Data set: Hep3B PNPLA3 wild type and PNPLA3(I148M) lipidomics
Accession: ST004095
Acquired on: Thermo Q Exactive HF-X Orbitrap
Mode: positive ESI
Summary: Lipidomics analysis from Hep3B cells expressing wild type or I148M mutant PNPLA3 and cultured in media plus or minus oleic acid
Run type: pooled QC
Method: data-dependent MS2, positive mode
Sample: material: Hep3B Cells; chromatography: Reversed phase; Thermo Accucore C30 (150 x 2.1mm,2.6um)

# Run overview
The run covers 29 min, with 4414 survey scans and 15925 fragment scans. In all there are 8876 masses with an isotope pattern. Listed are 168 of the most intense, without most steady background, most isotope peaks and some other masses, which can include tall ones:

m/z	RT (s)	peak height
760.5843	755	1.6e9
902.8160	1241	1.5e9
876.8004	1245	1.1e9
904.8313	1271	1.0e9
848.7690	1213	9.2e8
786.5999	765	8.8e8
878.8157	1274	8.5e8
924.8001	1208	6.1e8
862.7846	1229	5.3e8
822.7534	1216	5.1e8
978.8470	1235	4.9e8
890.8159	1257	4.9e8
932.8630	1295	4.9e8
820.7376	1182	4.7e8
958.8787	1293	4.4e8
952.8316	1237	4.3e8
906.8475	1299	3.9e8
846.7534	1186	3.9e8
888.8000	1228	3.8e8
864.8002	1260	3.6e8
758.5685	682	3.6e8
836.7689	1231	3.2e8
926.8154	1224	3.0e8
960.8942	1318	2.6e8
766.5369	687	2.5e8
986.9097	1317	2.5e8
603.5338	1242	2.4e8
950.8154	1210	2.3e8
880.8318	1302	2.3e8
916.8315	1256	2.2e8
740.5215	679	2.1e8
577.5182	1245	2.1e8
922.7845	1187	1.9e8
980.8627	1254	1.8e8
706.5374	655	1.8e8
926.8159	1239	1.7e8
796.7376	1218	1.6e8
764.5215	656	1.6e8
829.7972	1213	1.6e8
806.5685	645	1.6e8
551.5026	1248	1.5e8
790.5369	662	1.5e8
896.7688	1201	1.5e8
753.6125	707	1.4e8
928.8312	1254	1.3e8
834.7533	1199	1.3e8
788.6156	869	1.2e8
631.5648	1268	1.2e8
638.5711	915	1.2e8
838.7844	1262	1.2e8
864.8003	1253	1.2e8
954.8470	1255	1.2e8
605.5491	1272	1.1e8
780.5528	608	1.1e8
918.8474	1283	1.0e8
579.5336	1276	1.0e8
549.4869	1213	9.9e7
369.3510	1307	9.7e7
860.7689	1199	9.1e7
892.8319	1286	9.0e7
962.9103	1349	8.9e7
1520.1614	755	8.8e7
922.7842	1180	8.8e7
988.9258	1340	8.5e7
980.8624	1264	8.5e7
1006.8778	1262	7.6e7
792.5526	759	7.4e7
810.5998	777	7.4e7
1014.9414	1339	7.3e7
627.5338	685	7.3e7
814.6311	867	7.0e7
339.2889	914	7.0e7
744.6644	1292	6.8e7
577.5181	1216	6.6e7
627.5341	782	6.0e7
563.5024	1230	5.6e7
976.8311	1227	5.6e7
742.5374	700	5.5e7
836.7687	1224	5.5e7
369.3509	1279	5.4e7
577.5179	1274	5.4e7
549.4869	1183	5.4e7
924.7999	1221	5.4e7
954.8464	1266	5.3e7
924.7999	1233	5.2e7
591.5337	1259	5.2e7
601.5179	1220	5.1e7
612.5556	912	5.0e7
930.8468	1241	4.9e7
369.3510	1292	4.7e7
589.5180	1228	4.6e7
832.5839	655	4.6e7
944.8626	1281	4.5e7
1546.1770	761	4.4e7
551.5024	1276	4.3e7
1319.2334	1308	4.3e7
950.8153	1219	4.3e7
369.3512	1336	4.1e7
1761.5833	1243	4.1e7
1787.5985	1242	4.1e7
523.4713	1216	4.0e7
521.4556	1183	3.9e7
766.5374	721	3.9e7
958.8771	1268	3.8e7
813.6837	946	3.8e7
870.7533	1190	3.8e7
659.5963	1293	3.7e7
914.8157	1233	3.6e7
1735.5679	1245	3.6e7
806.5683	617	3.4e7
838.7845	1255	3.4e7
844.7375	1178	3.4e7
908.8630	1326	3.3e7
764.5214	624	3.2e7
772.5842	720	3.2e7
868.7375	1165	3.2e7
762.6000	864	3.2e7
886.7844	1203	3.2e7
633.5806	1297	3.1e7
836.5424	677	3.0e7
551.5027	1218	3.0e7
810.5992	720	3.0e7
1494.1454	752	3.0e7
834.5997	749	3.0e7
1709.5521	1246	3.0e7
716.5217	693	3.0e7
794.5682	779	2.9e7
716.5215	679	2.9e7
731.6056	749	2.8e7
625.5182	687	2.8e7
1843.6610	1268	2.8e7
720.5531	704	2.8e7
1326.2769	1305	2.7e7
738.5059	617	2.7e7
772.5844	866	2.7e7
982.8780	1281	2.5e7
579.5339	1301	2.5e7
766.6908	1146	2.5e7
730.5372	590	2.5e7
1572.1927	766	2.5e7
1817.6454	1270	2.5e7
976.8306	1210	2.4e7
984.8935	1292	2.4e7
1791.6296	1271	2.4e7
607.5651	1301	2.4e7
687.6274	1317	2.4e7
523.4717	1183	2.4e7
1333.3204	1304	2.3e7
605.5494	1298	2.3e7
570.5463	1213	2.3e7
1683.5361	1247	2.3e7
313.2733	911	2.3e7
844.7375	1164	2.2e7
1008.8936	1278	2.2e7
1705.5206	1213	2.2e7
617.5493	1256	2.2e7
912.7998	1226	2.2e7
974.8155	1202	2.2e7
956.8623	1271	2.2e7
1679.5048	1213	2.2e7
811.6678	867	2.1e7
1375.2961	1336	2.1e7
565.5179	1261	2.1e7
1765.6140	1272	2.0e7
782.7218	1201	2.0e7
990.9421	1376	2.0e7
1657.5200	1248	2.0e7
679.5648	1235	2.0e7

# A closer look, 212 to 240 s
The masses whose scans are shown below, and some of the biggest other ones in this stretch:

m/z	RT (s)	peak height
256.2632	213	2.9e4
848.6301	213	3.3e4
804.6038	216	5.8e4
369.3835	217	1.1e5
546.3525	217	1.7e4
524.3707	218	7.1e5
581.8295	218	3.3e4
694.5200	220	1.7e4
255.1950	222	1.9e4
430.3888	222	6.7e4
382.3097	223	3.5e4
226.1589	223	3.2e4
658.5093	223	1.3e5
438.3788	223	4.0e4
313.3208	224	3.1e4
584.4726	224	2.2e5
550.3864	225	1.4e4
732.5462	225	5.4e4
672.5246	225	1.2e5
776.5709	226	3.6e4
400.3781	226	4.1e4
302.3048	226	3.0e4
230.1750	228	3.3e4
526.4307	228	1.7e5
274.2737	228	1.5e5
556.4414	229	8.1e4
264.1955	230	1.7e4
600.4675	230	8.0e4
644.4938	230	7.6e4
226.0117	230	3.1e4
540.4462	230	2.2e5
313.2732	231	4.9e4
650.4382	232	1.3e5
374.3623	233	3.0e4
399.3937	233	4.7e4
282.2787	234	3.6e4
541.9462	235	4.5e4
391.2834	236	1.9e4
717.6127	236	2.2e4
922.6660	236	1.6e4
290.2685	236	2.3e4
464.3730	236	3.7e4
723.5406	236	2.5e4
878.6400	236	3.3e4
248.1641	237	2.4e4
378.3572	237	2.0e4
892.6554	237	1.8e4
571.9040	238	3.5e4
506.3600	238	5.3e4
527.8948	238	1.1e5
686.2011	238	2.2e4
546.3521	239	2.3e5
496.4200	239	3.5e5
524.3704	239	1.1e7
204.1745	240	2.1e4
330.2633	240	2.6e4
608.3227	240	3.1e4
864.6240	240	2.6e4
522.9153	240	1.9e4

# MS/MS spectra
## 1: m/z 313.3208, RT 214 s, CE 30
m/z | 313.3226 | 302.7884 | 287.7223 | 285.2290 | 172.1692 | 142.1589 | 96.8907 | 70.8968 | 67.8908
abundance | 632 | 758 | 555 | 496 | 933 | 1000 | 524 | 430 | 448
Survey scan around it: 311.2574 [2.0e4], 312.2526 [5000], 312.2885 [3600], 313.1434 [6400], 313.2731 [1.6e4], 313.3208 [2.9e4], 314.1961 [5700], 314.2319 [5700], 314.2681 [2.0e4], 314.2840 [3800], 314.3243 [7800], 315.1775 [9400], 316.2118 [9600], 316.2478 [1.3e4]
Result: Tentative composition C19H41N2O+. The call may need more than this one scan. Some main peaks are unassigned, so the spectrum may be mixed.

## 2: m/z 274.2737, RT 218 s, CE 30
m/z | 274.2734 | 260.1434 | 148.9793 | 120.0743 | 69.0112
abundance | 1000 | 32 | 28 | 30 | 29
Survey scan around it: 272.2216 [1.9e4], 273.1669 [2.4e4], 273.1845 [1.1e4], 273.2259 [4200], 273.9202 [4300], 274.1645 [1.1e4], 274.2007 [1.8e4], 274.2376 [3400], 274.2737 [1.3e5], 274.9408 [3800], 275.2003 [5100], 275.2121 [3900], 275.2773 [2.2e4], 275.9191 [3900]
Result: The ion is C16H36NO2+. A better scan would help confirm this.

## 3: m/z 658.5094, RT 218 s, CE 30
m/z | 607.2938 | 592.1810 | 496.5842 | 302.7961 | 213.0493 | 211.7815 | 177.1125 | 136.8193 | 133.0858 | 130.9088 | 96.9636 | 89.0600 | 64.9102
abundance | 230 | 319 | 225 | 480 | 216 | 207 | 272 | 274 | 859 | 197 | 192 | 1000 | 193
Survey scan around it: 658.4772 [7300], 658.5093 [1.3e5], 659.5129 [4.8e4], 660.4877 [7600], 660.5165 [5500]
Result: Tentative composition C33H72NO11+. A better scan would help confirm this. Estimated probability 0.73.
Annotated peaks: m/z 89.0600 C4H9O2+; m/z 133.0858 C6H13O3+; m/z 177.1125 C8H17O4+

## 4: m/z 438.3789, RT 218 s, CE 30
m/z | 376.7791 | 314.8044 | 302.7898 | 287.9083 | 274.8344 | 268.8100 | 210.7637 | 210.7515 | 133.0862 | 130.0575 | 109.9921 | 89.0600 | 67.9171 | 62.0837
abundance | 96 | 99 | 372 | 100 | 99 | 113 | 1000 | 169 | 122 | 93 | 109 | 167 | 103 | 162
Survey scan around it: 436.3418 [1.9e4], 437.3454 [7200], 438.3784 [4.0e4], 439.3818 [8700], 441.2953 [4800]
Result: No confident formula. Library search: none.

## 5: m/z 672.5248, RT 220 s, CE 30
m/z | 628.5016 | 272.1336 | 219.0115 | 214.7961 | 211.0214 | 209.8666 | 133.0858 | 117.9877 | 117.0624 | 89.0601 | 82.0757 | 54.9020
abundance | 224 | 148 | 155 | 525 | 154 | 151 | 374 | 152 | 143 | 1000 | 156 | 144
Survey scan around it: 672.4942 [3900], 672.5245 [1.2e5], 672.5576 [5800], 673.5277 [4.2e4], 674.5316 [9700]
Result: No confident formula. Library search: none.

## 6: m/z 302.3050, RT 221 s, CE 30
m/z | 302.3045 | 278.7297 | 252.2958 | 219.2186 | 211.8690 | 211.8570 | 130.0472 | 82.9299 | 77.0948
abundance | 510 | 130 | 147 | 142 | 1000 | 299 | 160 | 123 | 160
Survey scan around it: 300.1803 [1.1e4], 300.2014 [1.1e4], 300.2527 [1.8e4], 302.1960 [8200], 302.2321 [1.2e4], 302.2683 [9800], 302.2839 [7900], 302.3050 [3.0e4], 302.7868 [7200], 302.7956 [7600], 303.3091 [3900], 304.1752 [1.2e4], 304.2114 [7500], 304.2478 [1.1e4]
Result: Tentative composition C18H40NO2+. Some main peaks are unassigned, so the spectrum may be mixed. The spectrum may be mixed.

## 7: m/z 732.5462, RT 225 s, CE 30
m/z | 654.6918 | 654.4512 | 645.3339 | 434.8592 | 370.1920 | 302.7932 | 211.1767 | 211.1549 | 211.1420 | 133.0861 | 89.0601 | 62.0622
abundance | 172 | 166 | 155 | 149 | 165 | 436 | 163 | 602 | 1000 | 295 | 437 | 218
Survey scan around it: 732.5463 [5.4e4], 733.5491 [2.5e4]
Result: No confident formula. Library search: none.

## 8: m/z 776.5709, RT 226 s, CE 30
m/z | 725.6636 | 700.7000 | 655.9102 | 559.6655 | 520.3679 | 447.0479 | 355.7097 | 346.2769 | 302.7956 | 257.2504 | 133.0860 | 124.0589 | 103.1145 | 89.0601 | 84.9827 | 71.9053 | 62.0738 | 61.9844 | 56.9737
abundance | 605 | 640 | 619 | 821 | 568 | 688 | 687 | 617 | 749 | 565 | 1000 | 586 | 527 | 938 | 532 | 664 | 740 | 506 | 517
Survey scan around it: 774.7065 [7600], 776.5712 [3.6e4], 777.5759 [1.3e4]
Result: Tentative composition C38H82NO14+. The call may need more than this one scan. Some main peaks are unassigned, so the spectrum may be mixed.

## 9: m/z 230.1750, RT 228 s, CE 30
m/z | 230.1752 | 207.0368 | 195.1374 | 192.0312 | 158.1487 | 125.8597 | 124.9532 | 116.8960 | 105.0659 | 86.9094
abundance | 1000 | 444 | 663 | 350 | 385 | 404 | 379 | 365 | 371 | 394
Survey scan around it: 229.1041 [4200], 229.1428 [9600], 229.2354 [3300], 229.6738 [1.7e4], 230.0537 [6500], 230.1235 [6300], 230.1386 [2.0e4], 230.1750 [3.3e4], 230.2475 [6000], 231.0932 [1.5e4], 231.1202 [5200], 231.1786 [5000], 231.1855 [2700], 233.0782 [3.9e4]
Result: Tentative composition C12H24NO3+. Some main peaks are unassigned, so the spectrum may be mixed. The spectrum may be mixed.

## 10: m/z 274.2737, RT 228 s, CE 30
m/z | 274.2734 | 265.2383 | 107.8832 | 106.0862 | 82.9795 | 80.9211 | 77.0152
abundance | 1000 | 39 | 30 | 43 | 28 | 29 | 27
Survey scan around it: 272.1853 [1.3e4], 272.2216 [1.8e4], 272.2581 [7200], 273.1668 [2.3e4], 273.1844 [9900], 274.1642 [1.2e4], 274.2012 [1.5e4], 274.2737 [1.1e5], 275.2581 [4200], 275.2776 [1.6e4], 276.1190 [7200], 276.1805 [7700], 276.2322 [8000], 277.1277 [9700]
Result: The ion is C16H36NO2+.

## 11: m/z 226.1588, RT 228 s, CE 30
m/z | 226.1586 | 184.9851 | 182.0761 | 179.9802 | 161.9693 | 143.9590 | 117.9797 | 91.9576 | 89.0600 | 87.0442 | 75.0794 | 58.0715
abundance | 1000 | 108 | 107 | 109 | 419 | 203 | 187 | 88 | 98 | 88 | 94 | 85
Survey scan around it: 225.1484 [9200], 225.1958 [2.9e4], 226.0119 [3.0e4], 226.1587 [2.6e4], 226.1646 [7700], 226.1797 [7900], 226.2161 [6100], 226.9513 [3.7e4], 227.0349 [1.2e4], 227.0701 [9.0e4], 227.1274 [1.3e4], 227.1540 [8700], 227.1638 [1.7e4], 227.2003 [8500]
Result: Reads as inorganic or metal-containing ion. A better scan would help confirm this. Estimated probability 0.78. The spectrum may be mixed.

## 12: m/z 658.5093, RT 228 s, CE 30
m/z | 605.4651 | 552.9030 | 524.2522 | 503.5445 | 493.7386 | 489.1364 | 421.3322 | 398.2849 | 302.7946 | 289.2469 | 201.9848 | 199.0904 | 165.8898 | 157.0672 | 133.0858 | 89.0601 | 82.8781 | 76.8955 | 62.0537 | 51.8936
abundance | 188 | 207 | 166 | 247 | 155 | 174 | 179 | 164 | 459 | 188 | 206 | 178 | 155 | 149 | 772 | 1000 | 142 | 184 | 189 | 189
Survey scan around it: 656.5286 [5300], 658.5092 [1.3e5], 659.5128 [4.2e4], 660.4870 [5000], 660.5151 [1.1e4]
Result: Likely formula C33H68O11 ([M+NH4]+, ion C33H72NO11+). Some main peaks are unassigned, so the spectrum may be mixed.

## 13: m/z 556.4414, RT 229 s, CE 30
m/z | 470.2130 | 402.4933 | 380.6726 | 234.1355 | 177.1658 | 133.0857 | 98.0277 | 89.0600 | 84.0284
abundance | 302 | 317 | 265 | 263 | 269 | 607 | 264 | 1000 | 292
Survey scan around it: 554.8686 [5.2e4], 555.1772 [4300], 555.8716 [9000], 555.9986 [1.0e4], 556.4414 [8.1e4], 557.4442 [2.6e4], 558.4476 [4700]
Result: Tentatively Octaethylene glycol monododecyl ether, CCCCCCCCCCCCOCCOCCOCCOCCOCCOCCOCCOCCO or a related isomer (C28H58O9, [M+NH4]+).

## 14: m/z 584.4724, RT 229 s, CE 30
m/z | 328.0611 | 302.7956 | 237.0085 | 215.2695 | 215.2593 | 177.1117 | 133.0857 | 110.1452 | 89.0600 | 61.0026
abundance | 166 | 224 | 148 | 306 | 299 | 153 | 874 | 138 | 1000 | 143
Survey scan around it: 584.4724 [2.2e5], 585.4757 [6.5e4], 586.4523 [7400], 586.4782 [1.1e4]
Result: Tentative composition C30H66NO9+. The call may need more than this one scan. Estimated probability 0.65.
Ranked candidates for C30H62O9 [M+NH4]+: CCCCCCCCCCCCCCOCCOCCOCCOCCOCCOCCOCCOCCO, p=31%; none of these, p=69%
Annotated peaks: m/z 89.0600 C4H9O2+; m/z 133.0857 C6H13O3+; m/z 177.1117 C8H17O4+

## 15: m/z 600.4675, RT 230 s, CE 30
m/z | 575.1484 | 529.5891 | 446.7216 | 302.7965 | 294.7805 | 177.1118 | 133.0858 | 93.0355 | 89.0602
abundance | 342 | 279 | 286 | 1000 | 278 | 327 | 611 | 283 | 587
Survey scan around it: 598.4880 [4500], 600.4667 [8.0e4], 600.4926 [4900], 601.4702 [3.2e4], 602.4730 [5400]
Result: The ion is C30H66NO10+. Some main peaks are unassigned, so the spectrum may be mixed.

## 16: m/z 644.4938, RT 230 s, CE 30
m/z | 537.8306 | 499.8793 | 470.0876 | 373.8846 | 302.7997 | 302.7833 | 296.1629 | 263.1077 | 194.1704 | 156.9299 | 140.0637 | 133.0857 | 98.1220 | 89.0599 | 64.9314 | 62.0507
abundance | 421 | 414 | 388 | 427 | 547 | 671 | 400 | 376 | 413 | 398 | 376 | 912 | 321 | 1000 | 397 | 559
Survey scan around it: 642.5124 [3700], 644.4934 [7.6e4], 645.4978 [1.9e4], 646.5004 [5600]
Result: Tentative composition C32H70NO11+. A better scan would help confirm this. Some main peaks are unassigned, so the spectrum may be mixed.

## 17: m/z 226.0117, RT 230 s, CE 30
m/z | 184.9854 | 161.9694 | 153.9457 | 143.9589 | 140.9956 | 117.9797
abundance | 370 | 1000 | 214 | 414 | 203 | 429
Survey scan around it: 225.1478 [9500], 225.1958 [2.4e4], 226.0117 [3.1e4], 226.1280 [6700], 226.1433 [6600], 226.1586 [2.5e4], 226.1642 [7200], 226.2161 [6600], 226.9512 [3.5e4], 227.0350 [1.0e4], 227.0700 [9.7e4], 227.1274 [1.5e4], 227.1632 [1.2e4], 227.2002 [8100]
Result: Reads as inorganic or metal-containing ion. Estimated probability 0.80. The spectrum may be mixed.

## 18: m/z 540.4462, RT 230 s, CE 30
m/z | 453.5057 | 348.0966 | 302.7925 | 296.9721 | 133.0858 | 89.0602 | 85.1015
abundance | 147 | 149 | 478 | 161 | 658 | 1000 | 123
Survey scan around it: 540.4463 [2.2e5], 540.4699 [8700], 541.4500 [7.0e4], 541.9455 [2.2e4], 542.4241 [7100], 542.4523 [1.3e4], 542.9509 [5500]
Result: Tentative composition C28H62NO8+. Estimated probability 0.57.
Ranked candidates for C28H58O8 [M+NH4]+: CCCCCCCCCCCCCCOCCOCCOCCOCCOCCOCCOCCO, p=22%; none of these, p=78%
Annotated peaks: m/z 85.1015 C6H13+

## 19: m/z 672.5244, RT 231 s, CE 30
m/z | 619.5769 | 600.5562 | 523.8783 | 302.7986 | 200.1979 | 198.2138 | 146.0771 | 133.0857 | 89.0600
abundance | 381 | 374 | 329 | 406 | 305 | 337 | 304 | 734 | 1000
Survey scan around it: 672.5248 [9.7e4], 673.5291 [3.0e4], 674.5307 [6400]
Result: Tentative composition C34H74NO11+. Some main peaks are unassigned, so the spectrum may be mixed.

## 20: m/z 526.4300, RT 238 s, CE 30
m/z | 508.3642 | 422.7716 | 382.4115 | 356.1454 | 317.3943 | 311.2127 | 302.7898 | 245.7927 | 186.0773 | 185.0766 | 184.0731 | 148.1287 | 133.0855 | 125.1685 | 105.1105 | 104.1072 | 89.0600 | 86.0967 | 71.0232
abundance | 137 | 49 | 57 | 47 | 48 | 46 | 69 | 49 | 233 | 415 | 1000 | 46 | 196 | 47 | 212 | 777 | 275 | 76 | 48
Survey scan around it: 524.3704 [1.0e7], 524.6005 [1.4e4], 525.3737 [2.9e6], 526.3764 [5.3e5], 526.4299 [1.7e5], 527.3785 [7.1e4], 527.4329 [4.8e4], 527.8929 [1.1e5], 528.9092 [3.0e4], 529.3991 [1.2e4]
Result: No confident formula. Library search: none. The spectrum may be mixed.

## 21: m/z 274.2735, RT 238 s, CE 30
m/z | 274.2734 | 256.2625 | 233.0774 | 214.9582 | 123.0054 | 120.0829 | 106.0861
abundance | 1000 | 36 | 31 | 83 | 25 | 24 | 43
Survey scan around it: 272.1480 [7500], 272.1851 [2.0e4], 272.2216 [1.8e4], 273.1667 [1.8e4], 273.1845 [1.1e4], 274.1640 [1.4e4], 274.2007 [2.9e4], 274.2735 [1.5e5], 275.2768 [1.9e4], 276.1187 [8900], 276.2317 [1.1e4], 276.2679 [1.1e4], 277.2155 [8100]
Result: Tentative composition C16H36NO2+.

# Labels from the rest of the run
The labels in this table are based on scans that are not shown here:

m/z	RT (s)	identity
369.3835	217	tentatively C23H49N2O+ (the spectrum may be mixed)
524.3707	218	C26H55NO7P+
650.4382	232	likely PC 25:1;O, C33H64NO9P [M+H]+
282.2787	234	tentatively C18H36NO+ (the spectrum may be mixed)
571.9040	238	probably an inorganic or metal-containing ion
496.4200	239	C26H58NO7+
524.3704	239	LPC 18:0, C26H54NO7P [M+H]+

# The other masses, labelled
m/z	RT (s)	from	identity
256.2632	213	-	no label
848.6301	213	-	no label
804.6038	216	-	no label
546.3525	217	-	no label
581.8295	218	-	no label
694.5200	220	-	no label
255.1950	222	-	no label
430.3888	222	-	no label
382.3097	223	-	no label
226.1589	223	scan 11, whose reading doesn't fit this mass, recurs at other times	no label (perhaps background, or a peak's tail)
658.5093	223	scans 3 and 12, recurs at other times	probably C33H68O11 [M+NH4]+ (the spectrum may be mixed) (perhaps background, or a peak's tail)
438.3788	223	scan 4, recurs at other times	no label (perhaps background, or a peak's tail)
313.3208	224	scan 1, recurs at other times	tentatively C19H41N2O+ (the spectrum may be mixed) (perhaps background, or a peak's tail)
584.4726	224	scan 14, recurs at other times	tentatively C30H66NO9+ (perhaps background, or a peak's tail)
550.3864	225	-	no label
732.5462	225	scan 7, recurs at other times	no label (perhaps background, or a peak's tail)
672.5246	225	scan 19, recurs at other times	tentatively C34H74NO11+ (the spectrum may be mixed) (perhaps background, or a peak's tail)
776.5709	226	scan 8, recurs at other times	tentatively C38H82NO14+ (the spectrum may be mixed) (perhaps background, or a peak's tail)
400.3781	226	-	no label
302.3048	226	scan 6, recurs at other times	tentatively C18H40NO2+ (the spectrum may be mixed) (perhaps background, or a peak's tail)
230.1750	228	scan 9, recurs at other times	tentatively C12H24NO3+ (the spectrum may be mixed) (perhaps background, or a peak's tail)
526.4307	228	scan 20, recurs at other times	no label (perhaps background, or a peak's tail)
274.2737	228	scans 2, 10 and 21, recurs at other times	probably C16H36NO2+ (perhaps background, or a peak's tail)
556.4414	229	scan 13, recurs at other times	tentatively Octaethylene glycol monododecyl ether or an isomer, C28H58O9 [M+NH4]+, usually a lab contaminant (perhaps background, or a peak's tail)
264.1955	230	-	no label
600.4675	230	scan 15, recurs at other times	probably C30H66NO10+ (the spectrum may be mixed) (perhaps background, or a peak's tail)
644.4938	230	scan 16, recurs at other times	tentatively C32H70NO11+ (the spectrum may be mixed) (perhaps background, or a peak's tail)
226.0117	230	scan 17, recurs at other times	probably an inorganic or metal-containing ion (perhaps background, or a peak's tail)
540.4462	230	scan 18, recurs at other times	tentatively C28H62NO8+ (perhaps background, or a peak's tail)
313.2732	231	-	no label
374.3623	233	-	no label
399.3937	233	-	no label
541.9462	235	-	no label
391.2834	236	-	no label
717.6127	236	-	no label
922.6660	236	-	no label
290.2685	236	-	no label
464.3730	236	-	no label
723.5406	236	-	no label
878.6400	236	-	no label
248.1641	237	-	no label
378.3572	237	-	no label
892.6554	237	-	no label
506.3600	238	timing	probably [M+H-H2O]+ of the molecule that gives 524.3704 (LPC 18:0)
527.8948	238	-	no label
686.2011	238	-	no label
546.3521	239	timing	probably [M+Na]+ of the molecule that gives 524.3704 (LPC 18:0)
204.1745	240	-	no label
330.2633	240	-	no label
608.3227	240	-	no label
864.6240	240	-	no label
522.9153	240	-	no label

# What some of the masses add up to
- At 239 s, 3 masses probably come from one molecule, LPC 18:0 (C26H54NO7P): 524.3704 [M+H]+, 546.3521 [M+Na]+ and 506.3600 [M+H-H2O]+.